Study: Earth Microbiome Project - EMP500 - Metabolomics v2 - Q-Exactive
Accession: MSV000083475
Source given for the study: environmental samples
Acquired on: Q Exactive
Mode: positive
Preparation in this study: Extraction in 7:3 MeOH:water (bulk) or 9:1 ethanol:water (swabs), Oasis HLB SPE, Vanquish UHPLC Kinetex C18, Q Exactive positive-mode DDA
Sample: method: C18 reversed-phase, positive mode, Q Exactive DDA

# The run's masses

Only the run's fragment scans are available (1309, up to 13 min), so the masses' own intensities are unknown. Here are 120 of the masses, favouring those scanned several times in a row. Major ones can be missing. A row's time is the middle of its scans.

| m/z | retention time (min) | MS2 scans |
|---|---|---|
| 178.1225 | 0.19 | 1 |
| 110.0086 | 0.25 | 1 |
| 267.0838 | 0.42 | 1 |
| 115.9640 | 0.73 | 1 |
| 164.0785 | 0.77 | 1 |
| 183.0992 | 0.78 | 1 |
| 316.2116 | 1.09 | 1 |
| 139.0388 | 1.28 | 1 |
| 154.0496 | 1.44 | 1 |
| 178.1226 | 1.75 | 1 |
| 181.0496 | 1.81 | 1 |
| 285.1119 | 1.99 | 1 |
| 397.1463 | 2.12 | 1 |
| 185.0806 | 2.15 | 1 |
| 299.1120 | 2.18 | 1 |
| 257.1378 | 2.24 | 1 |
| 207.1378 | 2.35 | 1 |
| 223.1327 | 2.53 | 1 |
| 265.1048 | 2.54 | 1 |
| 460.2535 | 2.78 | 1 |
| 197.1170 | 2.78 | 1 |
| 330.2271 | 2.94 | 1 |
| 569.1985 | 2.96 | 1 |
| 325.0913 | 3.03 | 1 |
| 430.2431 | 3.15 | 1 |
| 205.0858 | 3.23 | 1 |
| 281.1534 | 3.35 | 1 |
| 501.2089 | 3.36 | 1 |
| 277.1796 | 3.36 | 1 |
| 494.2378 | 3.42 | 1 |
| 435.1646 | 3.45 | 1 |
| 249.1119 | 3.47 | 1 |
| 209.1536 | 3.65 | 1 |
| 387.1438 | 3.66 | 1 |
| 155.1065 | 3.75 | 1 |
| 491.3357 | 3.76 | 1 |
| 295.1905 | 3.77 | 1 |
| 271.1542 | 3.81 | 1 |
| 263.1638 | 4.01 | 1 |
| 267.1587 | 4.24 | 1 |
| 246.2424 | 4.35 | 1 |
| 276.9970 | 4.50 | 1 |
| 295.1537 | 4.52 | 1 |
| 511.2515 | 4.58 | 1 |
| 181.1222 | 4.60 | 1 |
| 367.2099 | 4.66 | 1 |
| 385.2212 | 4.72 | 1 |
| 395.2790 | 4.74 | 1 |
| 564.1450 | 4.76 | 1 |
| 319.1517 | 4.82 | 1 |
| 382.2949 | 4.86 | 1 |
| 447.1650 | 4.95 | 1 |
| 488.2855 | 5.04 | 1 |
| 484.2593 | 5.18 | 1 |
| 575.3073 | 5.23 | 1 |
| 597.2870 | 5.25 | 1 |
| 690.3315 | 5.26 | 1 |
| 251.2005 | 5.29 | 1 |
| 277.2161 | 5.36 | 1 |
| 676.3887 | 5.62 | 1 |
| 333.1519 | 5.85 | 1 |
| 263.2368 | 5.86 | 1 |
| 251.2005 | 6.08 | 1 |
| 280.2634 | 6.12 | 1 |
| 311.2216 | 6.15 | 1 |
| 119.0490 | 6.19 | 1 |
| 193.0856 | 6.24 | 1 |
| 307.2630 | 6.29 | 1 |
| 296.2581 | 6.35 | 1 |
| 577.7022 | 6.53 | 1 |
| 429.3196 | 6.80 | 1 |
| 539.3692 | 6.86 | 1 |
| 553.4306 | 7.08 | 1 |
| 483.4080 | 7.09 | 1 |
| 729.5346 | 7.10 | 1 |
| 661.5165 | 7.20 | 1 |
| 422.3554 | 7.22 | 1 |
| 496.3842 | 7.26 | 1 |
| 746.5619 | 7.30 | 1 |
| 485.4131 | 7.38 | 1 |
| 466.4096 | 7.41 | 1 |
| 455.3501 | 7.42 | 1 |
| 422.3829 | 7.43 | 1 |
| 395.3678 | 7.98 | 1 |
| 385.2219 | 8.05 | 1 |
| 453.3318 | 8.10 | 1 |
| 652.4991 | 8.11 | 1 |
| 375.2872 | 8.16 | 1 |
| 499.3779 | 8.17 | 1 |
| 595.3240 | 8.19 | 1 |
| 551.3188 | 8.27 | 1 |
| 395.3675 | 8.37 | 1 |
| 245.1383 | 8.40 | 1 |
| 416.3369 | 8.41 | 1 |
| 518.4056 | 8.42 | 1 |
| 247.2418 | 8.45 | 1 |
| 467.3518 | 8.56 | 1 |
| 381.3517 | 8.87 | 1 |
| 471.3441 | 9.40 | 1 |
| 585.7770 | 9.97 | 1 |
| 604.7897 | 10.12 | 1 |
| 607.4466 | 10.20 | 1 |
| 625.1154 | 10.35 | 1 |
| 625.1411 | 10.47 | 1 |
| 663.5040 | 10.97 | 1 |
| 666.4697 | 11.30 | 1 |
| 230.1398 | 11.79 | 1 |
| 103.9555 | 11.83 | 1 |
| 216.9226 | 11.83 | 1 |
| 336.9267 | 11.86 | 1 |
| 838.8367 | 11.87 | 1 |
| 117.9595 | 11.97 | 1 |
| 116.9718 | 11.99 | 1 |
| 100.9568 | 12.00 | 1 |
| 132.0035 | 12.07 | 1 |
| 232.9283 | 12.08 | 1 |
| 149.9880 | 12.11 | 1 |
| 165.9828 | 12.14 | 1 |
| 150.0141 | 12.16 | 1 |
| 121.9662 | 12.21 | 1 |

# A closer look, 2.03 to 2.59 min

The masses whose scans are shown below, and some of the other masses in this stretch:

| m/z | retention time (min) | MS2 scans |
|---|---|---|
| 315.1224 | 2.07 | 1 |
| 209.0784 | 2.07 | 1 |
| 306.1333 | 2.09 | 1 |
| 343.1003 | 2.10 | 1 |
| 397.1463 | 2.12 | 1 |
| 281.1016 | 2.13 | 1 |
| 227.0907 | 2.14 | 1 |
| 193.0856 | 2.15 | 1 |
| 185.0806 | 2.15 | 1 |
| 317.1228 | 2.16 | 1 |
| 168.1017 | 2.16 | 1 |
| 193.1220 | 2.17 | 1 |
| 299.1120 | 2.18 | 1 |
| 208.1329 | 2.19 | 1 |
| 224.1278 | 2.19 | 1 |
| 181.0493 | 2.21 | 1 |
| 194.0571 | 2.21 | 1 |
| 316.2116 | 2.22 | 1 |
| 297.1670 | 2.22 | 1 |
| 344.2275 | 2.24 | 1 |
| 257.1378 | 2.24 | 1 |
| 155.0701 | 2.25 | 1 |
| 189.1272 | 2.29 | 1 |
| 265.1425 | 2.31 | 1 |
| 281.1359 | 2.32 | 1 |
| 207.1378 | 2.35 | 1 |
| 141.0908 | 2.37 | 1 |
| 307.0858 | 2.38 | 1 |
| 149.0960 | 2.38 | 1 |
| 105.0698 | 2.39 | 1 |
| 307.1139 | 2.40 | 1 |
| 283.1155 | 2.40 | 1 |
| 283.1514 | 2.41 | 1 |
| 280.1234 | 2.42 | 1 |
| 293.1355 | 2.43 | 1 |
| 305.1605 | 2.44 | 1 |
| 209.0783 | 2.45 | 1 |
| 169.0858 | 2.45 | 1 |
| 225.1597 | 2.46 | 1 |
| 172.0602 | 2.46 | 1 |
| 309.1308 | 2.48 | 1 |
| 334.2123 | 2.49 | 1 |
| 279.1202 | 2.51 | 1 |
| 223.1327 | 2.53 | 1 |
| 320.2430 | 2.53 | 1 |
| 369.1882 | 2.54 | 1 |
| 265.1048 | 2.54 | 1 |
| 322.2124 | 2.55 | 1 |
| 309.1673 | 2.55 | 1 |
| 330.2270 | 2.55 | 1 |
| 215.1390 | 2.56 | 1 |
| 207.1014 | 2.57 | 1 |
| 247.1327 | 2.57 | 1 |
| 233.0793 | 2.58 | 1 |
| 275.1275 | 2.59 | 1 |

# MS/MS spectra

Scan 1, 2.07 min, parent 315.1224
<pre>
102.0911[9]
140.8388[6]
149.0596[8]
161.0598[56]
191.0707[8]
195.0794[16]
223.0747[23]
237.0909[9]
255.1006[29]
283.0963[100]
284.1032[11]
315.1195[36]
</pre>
The ion is C18H19O5+. This scan alone may not settle the call. Confidence 0.97.
Peak assignments:
  315.1195 C18H19O5+ (precursor)
  284.1032 C17H16O4+•
  283.0963 C17H15O4+ (loss of CH4O)
  255.1006 C16H15O3+ (loss of C2H4O2)
  237.0909 C16H13O2+ (loss of C2H6O3)
  223.0747 C15H11O2+ (loss of C3H8O3)
  195.0794 C14H11O+
  191.0707 C11H11O3+
  161.0598 C10H9O2+
  149.0596 C9H9O2+

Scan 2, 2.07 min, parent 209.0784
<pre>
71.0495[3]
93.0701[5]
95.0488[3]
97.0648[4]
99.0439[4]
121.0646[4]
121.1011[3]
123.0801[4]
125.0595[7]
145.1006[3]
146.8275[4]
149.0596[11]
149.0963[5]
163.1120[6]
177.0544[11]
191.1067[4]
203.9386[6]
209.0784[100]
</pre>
The ion is C9H14NaO4+. This ion alone may not settle the call. Confidence 0.95.
Peak assignments:
  209.0784 C9H14NaO4+ (precursor)
  149.0596 C9H9O2+
  125.0595 C7H9O2+ (loss of C2H5NaO2)
  123.0801 C8H11O+ (loss of CH3NaO3)
  121.0646 C8H9O+
  99.0439 C5H7O2+
  97.0648 C6H9O+
  95.0488 C6H7O+
  93.0701 C7H9+
  71.0495 C4H7O+

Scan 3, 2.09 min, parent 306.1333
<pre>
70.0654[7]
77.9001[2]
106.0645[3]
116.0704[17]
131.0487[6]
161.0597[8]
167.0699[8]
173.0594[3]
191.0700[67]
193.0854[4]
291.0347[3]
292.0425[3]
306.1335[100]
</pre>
[M+H]+ of C16H19NO5; best candidate, uncertain: nesocodin (oxo-form), COC1=CC(=CC=CN2CCCC2C(=O)O)C=C(OC)C1=O. Confidence 0.65. Class: Carboxylic acids and derivatives.
Peak assignments:
  306.1335 C16H20NO5+ (precursor)
  193.0854 C11H13O3+
  191.0700 C11H11O3+
  173.0594 C11H9O2+
  167.0699 C9H11O3+
  161.0597 C10H9O2+
  131.0487 C9H7O+
  116.0704 C5H10NO2+
  106.0645 C7H8N+
  70.0654 C4H8N+
Structure candidates for C16H19NO5 [M+H]+, most likely first:
  nesocodin (oxo-form), COC1=CC(=CC=CN2CCCC2C(=O)O)C=C(OC)C1=O, p=0.65
  not listed, p=0.35

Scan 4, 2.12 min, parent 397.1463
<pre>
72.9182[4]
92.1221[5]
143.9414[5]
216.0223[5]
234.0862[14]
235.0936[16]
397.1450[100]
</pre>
Best ion formula, uncertain: C17H26NaO9+. Confidence 0.82.
Peak assignments:
  397.1450 C17H26NaO9+ (precursor)
  235.0936 C11H16NaO4+
  234.0862 C11H15NaO4+•
Structure candidates for C17H26O9 [M+Na]+, most likely first:
  Dihydrosyringin, COc1cc(CCCO)cc(OC)c1OC1OC(CO)C(O)C(O)C1O, p=0.22
  CCC(O)c1cc(OC)c(OC2OC(CO)C(O)C(O)C2O)c(OC)c1, p=0.12
  COc1cc(CCCO)cc(CO)c1OC1OC(CO)C(O)C(O)C1O, p=0.05
  not listed, p=0.61

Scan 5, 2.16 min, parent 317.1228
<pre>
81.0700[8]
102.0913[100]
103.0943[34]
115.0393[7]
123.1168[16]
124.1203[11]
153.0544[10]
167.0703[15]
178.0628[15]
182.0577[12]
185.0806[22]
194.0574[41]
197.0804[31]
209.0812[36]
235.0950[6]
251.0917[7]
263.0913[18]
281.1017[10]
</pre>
Likely formula C14H20O8 ([M+H]+, ion C14H21O8+). Confidence 0.94.
Peak assignments:
  281.1017 C14H17O6+ (loss of 2 H2O)
  263.0913 C14H15O5+ (loss of 3 H2O)
  251.0917 C13H15O5+
  209.0812 C11H13O4+
  197.0804 C10H13O4+
  194.0574 C10H10O4+•
  185.0806 C9H13O4+
  182.0577 C9H10O4+•
  178.0628 C10H10O3+•
  167.0703 C9H11O3+
  153.0544 C8H9O3+
  123.1168 C9H15+
  115.0393 C5H7O3+
  81.0700 C6H9+

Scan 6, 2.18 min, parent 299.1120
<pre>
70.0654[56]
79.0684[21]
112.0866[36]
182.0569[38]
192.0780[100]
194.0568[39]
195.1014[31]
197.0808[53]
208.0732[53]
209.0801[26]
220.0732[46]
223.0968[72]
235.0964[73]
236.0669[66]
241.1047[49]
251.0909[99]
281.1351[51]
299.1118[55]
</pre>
Neutral losses: CH2O2 + H2O to 235.0964. Small ions: 112.0866 C5H10N3+, 70.0654 C4H8N+.

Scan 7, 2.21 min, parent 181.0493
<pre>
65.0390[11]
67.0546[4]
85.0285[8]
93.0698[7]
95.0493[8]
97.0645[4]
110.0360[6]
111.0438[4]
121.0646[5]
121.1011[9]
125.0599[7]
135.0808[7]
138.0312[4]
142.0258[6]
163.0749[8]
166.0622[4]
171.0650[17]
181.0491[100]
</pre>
[M+H-H2O]+ of C9H10O5; best candidate, uncertain: Syringic acid, COc1cc(C(=O)O)cc(OC)c1O. Confidence 0.55.
Peak assignments:
  181.0491 C9H9O4+ (precursor)
  142.0258 C6H6O4+•
  138.0312 C7H6O3+•
  125.0599 C7H9O2+ (loss of C2O2)
  111.0438 C6H7O2+ (loss of C3H2O2)
  110.0360 C6H6O2+•
  97.0645 C6H9O+ (loss of C3O3)
  95.0493 C6H7O+ (loss of C3H2O3)
  93.0698 C7H9+ (loss of C2O4)
  85.0285 C4H5O2+ (loss of C5H4O2)
  67.0546 C5H7+
  65.0390 C5H5+
Structure candidates for C9H10O5 [M+H-H2O]+, most likely first:
  Syringic acid, COc1cc(C(=O)O)cc(OC)c1O, p=0.55
  3-Hydroxy-4,5-dimethoxybenzoic acid, COc1cc(C(=O)O)cc(O)c1OC, p=0.05
  not listed, p=0.40

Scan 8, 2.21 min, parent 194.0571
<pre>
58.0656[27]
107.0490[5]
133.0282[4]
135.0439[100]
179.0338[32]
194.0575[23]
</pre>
Small ions: 58.0656 C3H8N+. Ranked ion formulas (unconfirmed): C6H13NO4P+ 0.22.

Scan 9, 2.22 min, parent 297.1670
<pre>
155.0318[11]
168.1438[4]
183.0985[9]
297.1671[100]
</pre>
Best ion formula, uncertain: C14H26NaO5+. Confidence 0.81.
Peak assignments:
  297.1671 C14H26NaO5+ (precursor)
  183.0985 C8H16NaO3+
  155.0318 C5H8NaO4+

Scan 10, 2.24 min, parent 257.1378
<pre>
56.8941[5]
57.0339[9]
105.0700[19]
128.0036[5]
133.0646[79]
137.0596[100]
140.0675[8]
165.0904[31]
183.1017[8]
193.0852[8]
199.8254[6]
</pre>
[M+H]+ of C13H20O5; best candidate, uncertain: 2-[4-(3-Hydroxypropyl)-2-methoxyphenoxy]-1,3-propanediol, COc1cc(CCCO)ccc1OC(CO)CO. Confidence 0.63. Class: Phenol ethers.
Peak assignments:
  193.0852 C11H13O3+
  183.1017 C10H15O3+ (loss of C3H6O2)
  165.0904 C10H13O2+ (loss of C3H8O3)
  137.0596 C8H9O2+
  133.0646 C9H9O+
  105.0700 C8H9+
  57.0339 C3H5O+
Structure candidates for C13H20O5 [M+H]+, most likely first:
  2-[4-(3-Hydroxypropyl)-2-methoxyphenoxy]-1,3-propanediol, COc1cc(CCCO)ccc1OC(CO)CO, p=0.63
  not listed, p=0.37

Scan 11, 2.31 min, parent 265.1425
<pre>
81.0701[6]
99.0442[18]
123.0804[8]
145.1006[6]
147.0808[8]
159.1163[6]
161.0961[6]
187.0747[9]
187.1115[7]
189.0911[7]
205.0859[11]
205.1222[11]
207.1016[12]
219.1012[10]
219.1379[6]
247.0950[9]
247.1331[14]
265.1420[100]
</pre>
Best ion formula, uncertain: C15H21O4+. This scan alone may not settle the call. Confidence 0.66.
Peak assignments:
  265.1420 C15H21O4+ (precursor)
  247.1331 C15H19O3+ (loss of H2O)
  219.1379 C14H19O2+ (loss of CH2O2)
  219.1012 C13H15O3+ (loss of C2H6O)
  207.1016 C12H15O3+ (loss of C3H6O)
  205.1222 C13H17O2+ (loss of C2H4O2)
  205.0859 C12H13O3+ (loss of C3H8O)
  189.0911 C12H13O2+ (loss of C3H8O2)
  187.1115 C13H15O+ (loss of C2H6O3)
  187.0747 C12H11O2+
  161.0961 C11H13O+
  159.1163 C12H15+
  147.0808 C10H11O+
  145.1006 C11H13+
  123.0804 C8H11O+
  99.0442 C5H7O2+
  81.0701 C6H9+

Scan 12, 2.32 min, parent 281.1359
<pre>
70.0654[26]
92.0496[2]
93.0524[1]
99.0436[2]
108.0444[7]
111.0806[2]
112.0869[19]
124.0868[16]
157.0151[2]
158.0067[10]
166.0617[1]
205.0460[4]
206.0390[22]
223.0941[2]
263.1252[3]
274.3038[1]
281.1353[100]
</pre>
Neutral losses: H2O to 263.1252. Small ions: 124.0868 C6H10N3+, 112.0869 C5H10N3+, 111.0806 C7H11O+, 108.0444 C6H6NO+, 99.0436 C5H7O2+, 92.0496 C6H6N+, 70.0654 C4H8N+.

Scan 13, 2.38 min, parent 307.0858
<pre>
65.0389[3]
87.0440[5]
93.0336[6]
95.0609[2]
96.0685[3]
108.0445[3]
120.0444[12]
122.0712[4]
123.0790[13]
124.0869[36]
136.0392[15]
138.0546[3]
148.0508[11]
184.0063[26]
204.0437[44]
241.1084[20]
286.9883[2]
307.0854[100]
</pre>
Likely Cc1cc(C)nc(NS(=O)(=O)c2ccc(NC=O)cc2)n1 (C13H14N4O3S, [M+H]+). Confidence 0.73. Class: Benzene and substituted derivatives.
Peak assignments:
  307.0854 C13H15N4O3S+ (precursor)
  241.1084 C13H13N4O+ (loss of H2O2S)
  204.0437 C6H10N3O3S+
  184.0063 C7H6NO3S+ from *S(=O)(=O)c1ccc(NC=O)cc1
  148.0508 C7H6N3O+
  138.0546 C7H8NO2+
  136.0392 C7H6NO2+
  124.0869 C6H10N3+ from *Nc1nc(C)cc(C)n1
  123.0790 C6H9N3+•
  122.0712 C6H8N3+ from *Nc1nc(C)cc(C)n1
  120.0444 C7H6NO+ from *c1ccc(NC=O)cc1
  108.0445 C6H6NO+
  95.0609 C5H7N2+
  93.0336 C6H5O+
  87.0440 C4H7O2+
  65.0389 C5H5+
Structure candidates for C13H14N4O3S [M+H]+, most likely first:
  Cc1cc(C)nc(NS(=O)(=O)c2ccc(NC=O)cc2)n1, p=0.73
  not listed, p=0.27

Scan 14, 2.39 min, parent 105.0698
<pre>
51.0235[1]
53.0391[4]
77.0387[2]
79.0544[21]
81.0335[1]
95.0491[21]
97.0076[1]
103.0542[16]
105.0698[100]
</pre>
The ion is C8H9+.

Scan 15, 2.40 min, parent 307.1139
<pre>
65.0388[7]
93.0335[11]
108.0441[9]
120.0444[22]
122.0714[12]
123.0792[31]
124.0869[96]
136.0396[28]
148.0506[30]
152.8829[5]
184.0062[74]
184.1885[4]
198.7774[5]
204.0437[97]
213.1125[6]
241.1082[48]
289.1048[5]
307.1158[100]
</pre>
Small ions: 124.0869 C6H10N3+, 122.0714 C6H8N3+, 108.0441 C6H6NO+, 93.0335 C6H5O+, 65.0388 C5H5+.

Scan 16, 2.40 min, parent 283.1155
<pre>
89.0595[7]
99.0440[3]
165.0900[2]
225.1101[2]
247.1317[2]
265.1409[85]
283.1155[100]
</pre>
The ion is C12H20NaO6+. This scan alone may not settle the call.

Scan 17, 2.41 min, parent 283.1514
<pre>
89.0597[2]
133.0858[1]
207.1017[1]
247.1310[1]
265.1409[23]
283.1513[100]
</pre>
The ion is C13H24NaO5+. Confidence 0.95.
Peak assignments:
  283.1513 C13H24NaO5+ (precursor)
  265.1409 C13H22NaO4+ (loss of H2O)
  133.0858 C6H13O3+
  89.0597 C4H9O2+

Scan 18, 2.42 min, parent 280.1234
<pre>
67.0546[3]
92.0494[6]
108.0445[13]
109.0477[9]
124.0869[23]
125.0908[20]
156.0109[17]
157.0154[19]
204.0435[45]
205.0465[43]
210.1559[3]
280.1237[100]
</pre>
Small ions: 124.0869 C6H10N3+, 67.0546 C5H7+.

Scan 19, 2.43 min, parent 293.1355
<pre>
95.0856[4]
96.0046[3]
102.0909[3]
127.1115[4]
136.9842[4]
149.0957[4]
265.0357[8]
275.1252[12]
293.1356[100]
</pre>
Best ion formula, uncertain: C14H22NaO5+. Confidence 0.71.
Peak assignments:
  293.1356 C14H22NaO5+ (precursor)
  275.1252 C14H20NaO4+ (loss of H2O)
  149.0957 C10H13O+
  136.9842 C4H2NaO4+
  127.1115 C8H15O+
  95.0856 C7H11+

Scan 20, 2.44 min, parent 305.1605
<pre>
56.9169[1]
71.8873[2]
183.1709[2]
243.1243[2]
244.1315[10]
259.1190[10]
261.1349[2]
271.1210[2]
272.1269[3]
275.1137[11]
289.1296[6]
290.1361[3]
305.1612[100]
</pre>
Likely formula C15H20N4O3 ([M+H]+, ion C15H21N4O3+). Confidence 0.95.
Peak assignments:
  305.1612 C15H21N4O3+ (precursor)
  289.1296 C14H17N4O3+ (loss of CH4)
  275.1137 C13H15N4O3+ (loss of C2H6)
  272.1269 C14H16N4O2+•
  261.1349 C13H17N4O2+ (loss of C2H4O)
  259.1190 C13H15N4O2+ (loss of C2H6O)
  244.1315 C13H16N4O+•
  243.1243 C13H15N4O+ (loss of C2H6O2)
Structure candidates for C15H20N4O3 [M+H]+, most likely first:
  COc1cc(Cc2c(C)nc(N)nc2N)cc(OC)c1OC, p=0.20
  COc1cc(Nc2cc(N(C)C)ncn2)cc(OC)c1OC, p=0.06
  CNc1ncc(Cc2cc(OC)c(OC)c(OC)c2)c(N)n1, p=0.06
  not listed, p=0.68

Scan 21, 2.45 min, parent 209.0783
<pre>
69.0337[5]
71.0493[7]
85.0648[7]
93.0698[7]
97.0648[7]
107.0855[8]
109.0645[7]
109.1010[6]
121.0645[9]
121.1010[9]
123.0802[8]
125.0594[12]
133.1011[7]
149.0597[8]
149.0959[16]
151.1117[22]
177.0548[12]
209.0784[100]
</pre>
Likely formula C9H14O4 ([M+Na]+, ion C9H14NaO4+). This ion alone may not settle the call. Confidence 0.82.
Peak assignments:
  209.0784 C9H14NaO4+ (precursor)
  149.0597 C9H9O2+
  125.0594 C7H9O2+ (loss of C2H5NaO2)
  123.0802 C8H11O+ (loss of CH3NaO3)
  121.0645 C8H9O+
  109.0645 C7H9O+
  107.0855 C8H11+
  97.0648 C6H9O+
  93.0698 C7H9+
  85.0648 C5H9O+
  71.0493 C4H7O+
  69.0337 C4H5O+

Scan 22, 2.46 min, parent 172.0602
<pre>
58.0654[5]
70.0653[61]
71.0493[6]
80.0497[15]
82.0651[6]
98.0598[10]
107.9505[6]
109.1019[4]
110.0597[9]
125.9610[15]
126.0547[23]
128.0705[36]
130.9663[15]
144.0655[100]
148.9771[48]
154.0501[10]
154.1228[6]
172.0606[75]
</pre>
The ion is C7H10NO4+. Confidence 0.98.
Peak assignments:
  172.0606 C7H10NO4+ (precursor)
  154.0501 C7H8NO3+ (loss of H2O)
  144.0655 C6H10NO3+ (loss of CO)
  128.0705 C6H10NO2+ (loss of CO2)
  126.0547 C6H8NO2+ (loss of CH2O2)
  110.0597 C6H8NO+ (loss of CH2O3)
  98.0598 C5H8NO+ (loss of C2H2O3)
  82.0651 C5H8N+ (loss of C2H2O4)
  80.0497 C5H6N+ (loss of C2H4O4)
  71.0493 C4H7O+
  70.0653 C4H8N+
  58.0654 C3H8N+

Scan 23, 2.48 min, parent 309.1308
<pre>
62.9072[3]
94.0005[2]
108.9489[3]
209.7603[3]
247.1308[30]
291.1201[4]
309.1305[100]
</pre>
Best ion formula, uncertain: C14H22NaO6+. Confidence 0.83.
Peak assignments:
  309.1305 C14H22NaO6+ (precursor)
  291.1201 C14H20NaO5+ (loss of H2O)
  247.1308 C13H20NaO3+ (loss of CH2O3)

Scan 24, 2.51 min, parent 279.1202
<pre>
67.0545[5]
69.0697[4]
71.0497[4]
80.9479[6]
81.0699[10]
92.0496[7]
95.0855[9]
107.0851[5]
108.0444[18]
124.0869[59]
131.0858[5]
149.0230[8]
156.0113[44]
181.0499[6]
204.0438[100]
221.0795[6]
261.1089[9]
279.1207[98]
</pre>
The ion is C13H20NaO5+. This ion alone may not settle the call.

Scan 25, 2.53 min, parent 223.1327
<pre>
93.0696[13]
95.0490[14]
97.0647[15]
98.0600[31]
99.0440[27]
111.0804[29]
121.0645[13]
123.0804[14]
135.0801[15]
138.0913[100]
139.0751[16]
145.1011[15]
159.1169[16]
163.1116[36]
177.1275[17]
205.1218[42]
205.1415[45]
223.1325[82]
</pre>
The ion is C13H19O3+. Confidence 0.98.
Peak assignments:
  223.1325 C13H19O3+ (precursor)
  205.1218 C13H17O2+ (loss of H2O)
  177.1275 C12H17O+ (loss of CH2O2)
  163.1116 C11H15O+ (loss of C2H4O2)
  159.1169 C12H15+ (loss of CH2O2 + H2O)
  145.1011 C11H13+ (loss of C2H6O3)
  139.0751 C8H11O2+ (loss of C5H8O)
  135.0801 C9H11O+ (loss of C4H8O2)
  123.0804 C8H11O+
  121.0645 C8H9O+
  111.0804 C7H11O+
  99.0440 C5H7O2+
  97.0647 C6H9O+
  95.0490 C6H7O+
  93.0696 C7H9+
Structure candidates for C13H18O3 [M+H]+, most likely first:
  CC(=O)C=CC12OC1(C)C(=O)CCC2(C)C, p=0.14
  not listed, p=0.86

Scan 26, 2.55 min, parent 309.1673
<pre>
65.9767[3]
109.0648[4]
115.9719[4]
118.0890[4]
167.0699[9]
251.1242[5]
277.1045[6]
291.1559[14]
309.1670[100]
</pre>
Best ion formula, uncertain: C15H26NaO5+. Confidence 0.75.
Peak assignments:
  309.1670 C15H26NaO5+ (precursor)
  291.1559 C15H24NaO4+ (loss of H2O)
  167.0699 C9H11O3+
  109.0648 C7H9O+

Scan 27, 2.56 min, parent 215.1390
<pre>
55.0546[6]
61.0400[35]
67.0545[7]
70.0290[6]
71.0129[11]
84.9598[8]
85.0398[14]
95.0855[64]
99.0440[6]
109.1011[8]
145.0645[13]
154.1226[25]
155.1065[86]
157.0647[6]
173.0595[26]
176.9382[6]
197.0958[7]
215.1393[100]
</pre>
[M+H]+ of C10H18N2O3; best candidate, uncertain: Dethiobiotin, CC1NC(=O)NC1CCCCCC(=O)O. Confidence 0.57.
Peak assignments:
  215.1393 C10H19N2O3+ (precursor)
  155.1065 C9H15O2+ (loss of CH4N2O)
  154.1226 C9H16NO+ (loss of CH3NO2)
  109.1011 C8H13+
  99.0440 C5H7O2+
  95.0855 C7H11+
  85.0398 C3H5N2O+
  71.0129 C3H3O2+
  70.0290 C3H4NO+
  67.0545 C5H7+
  55.0546 C4H7+
Structure candidates for C10H18N2O3 [M+H]+, most likely first:
  Dethiobiotin, CC1NC(=O)NC1CCCCCC(=O)O, p=0.57
  not listed, p=0.43

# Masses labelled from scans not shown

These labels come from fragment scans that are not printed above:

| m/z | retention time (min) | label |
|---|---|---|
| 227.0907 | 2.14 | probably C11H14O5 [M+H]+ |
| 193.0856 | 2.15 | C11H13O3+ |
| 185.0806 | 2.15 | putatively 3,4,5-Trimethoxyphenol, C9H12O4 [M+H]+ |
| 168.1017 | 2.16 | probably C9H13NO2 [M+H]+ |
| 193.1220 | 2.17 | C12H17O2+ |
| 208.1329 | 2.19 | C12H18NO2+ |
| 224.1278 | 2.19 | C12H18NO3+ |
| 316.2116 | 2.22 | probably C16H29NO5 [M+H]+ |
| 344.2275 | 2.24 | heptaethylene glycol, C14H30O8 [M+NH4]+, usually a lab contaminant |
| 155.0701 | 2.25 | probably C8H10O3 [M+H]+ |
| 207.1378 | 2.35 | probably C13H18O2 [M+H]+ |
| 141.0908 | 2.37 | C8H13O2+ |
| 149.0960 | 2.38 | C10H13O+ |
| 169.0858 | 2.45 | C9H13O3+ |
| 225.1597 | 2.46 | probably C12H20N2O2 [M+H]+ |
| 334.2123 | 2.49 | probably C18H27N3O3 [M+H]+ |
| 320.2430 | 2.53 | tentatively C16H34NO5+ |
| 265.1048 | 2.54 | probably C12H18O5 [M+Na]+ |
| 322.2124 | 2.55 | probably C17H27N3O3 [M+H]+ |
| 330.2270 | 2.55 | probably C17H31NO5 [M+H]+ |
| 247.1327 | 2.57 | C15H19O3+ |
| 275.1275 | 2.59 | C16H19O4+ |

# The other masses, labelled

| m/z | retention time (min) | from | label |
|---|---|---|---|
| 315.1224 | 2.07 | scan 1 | probably C18H19O5+ |
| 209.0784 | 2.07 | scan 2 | probably C9H14NaO4+ |
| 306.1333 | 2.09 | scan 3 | tentatively nesocodin (oxo-form), C16H19NO5 [M+H]+ |
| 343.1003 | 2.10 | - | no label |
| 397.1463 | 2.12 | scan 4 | tentatively C17H26NaO9+ |
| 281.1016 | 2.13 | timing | probably [M+H-2H2O]+ of the molecule that gives 317.1228 (C14H20O8) |
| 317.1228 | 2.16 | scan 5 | probably C14H20O8 [M+H]+ |
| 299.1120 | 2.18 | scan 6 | no label |
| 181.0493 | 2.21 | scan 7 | tentatively Syringic acid, C9H10O5 [M+H-H2O]+ |
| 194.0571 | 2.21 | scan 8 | no label |
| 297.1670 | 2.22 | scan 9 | tentatively C14H26NaO5+ |
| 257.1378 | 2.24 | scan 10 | tentatively 2-[4-(3-Hydroxypropyl)-2-methoxyphenoxy]-1,3-propanediol, C13H20O5 [M+H]+ |
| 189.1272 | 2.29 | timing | probably [M+H-H2O]+ of the molecule that gives 207.1378 (C13H18O2) |
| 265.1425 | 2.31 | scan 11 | tentatively C15H21O4+ |
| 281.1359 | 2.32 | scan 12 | no label |
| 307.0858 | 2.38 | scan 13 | likely Cc1cc(C)nc(NS(=O)(=O)c2ccc(NC=O)cc2)n1, C13H14N4O3S [M+H]+ |
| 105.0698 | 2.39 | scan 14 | probably C8H9+ |
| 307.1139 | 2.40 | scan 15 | no label |
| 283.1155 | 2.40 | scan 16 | probably C12H20NaO6+ |
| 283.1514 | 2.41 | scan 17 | C13H24NaO5+ |
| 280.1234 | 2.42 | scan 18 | no label |
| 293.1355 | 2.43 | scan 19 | tentatively C14H22NaO5+ |
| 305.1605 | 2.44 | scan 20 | probably C15H20N4O3 [M+H]+ |
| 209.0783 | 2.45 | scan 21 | probably C9H14O4 [M+Na]+ |
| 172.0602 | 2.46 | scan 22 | C7H10NO4+ |
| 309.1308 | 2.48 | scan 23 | tentatively C14H22NaO6+ |
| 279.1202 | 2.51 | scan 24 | probably C13H20NaO5+ |
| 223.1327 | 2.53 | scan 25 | C13H19O3+ |
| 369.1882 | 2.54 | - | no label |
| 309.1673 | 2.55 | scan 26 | tentatively C15H26NaO5+ |
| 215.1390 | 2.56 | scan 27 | tentatively Dethiobiotin, C10H18N2O3 [M+H]+ |
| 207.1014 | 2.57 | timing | probably [M+H-2H2O]+ of the molecule that gives 265.1048 (C12H18O5) |
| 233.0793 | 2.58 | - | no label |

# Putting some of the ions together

- At 2.16 min, 2 masses probably come from one molecule, C14H20O8: 317.1228 [M+H]+ and 281.1016 [M+H-2H2O]+.
- At 2.35 min, 2 masses probably come from one molecule, C13H18O2: 207.1378 [M+H]+ and 189.1272 [M+H-H2O]+.
- At 2.54 min, 2 masses probably come from one molecule, C12H18O5: 265.1048 [M+Na]+ and 207.1014 [M+H-2H2O]+.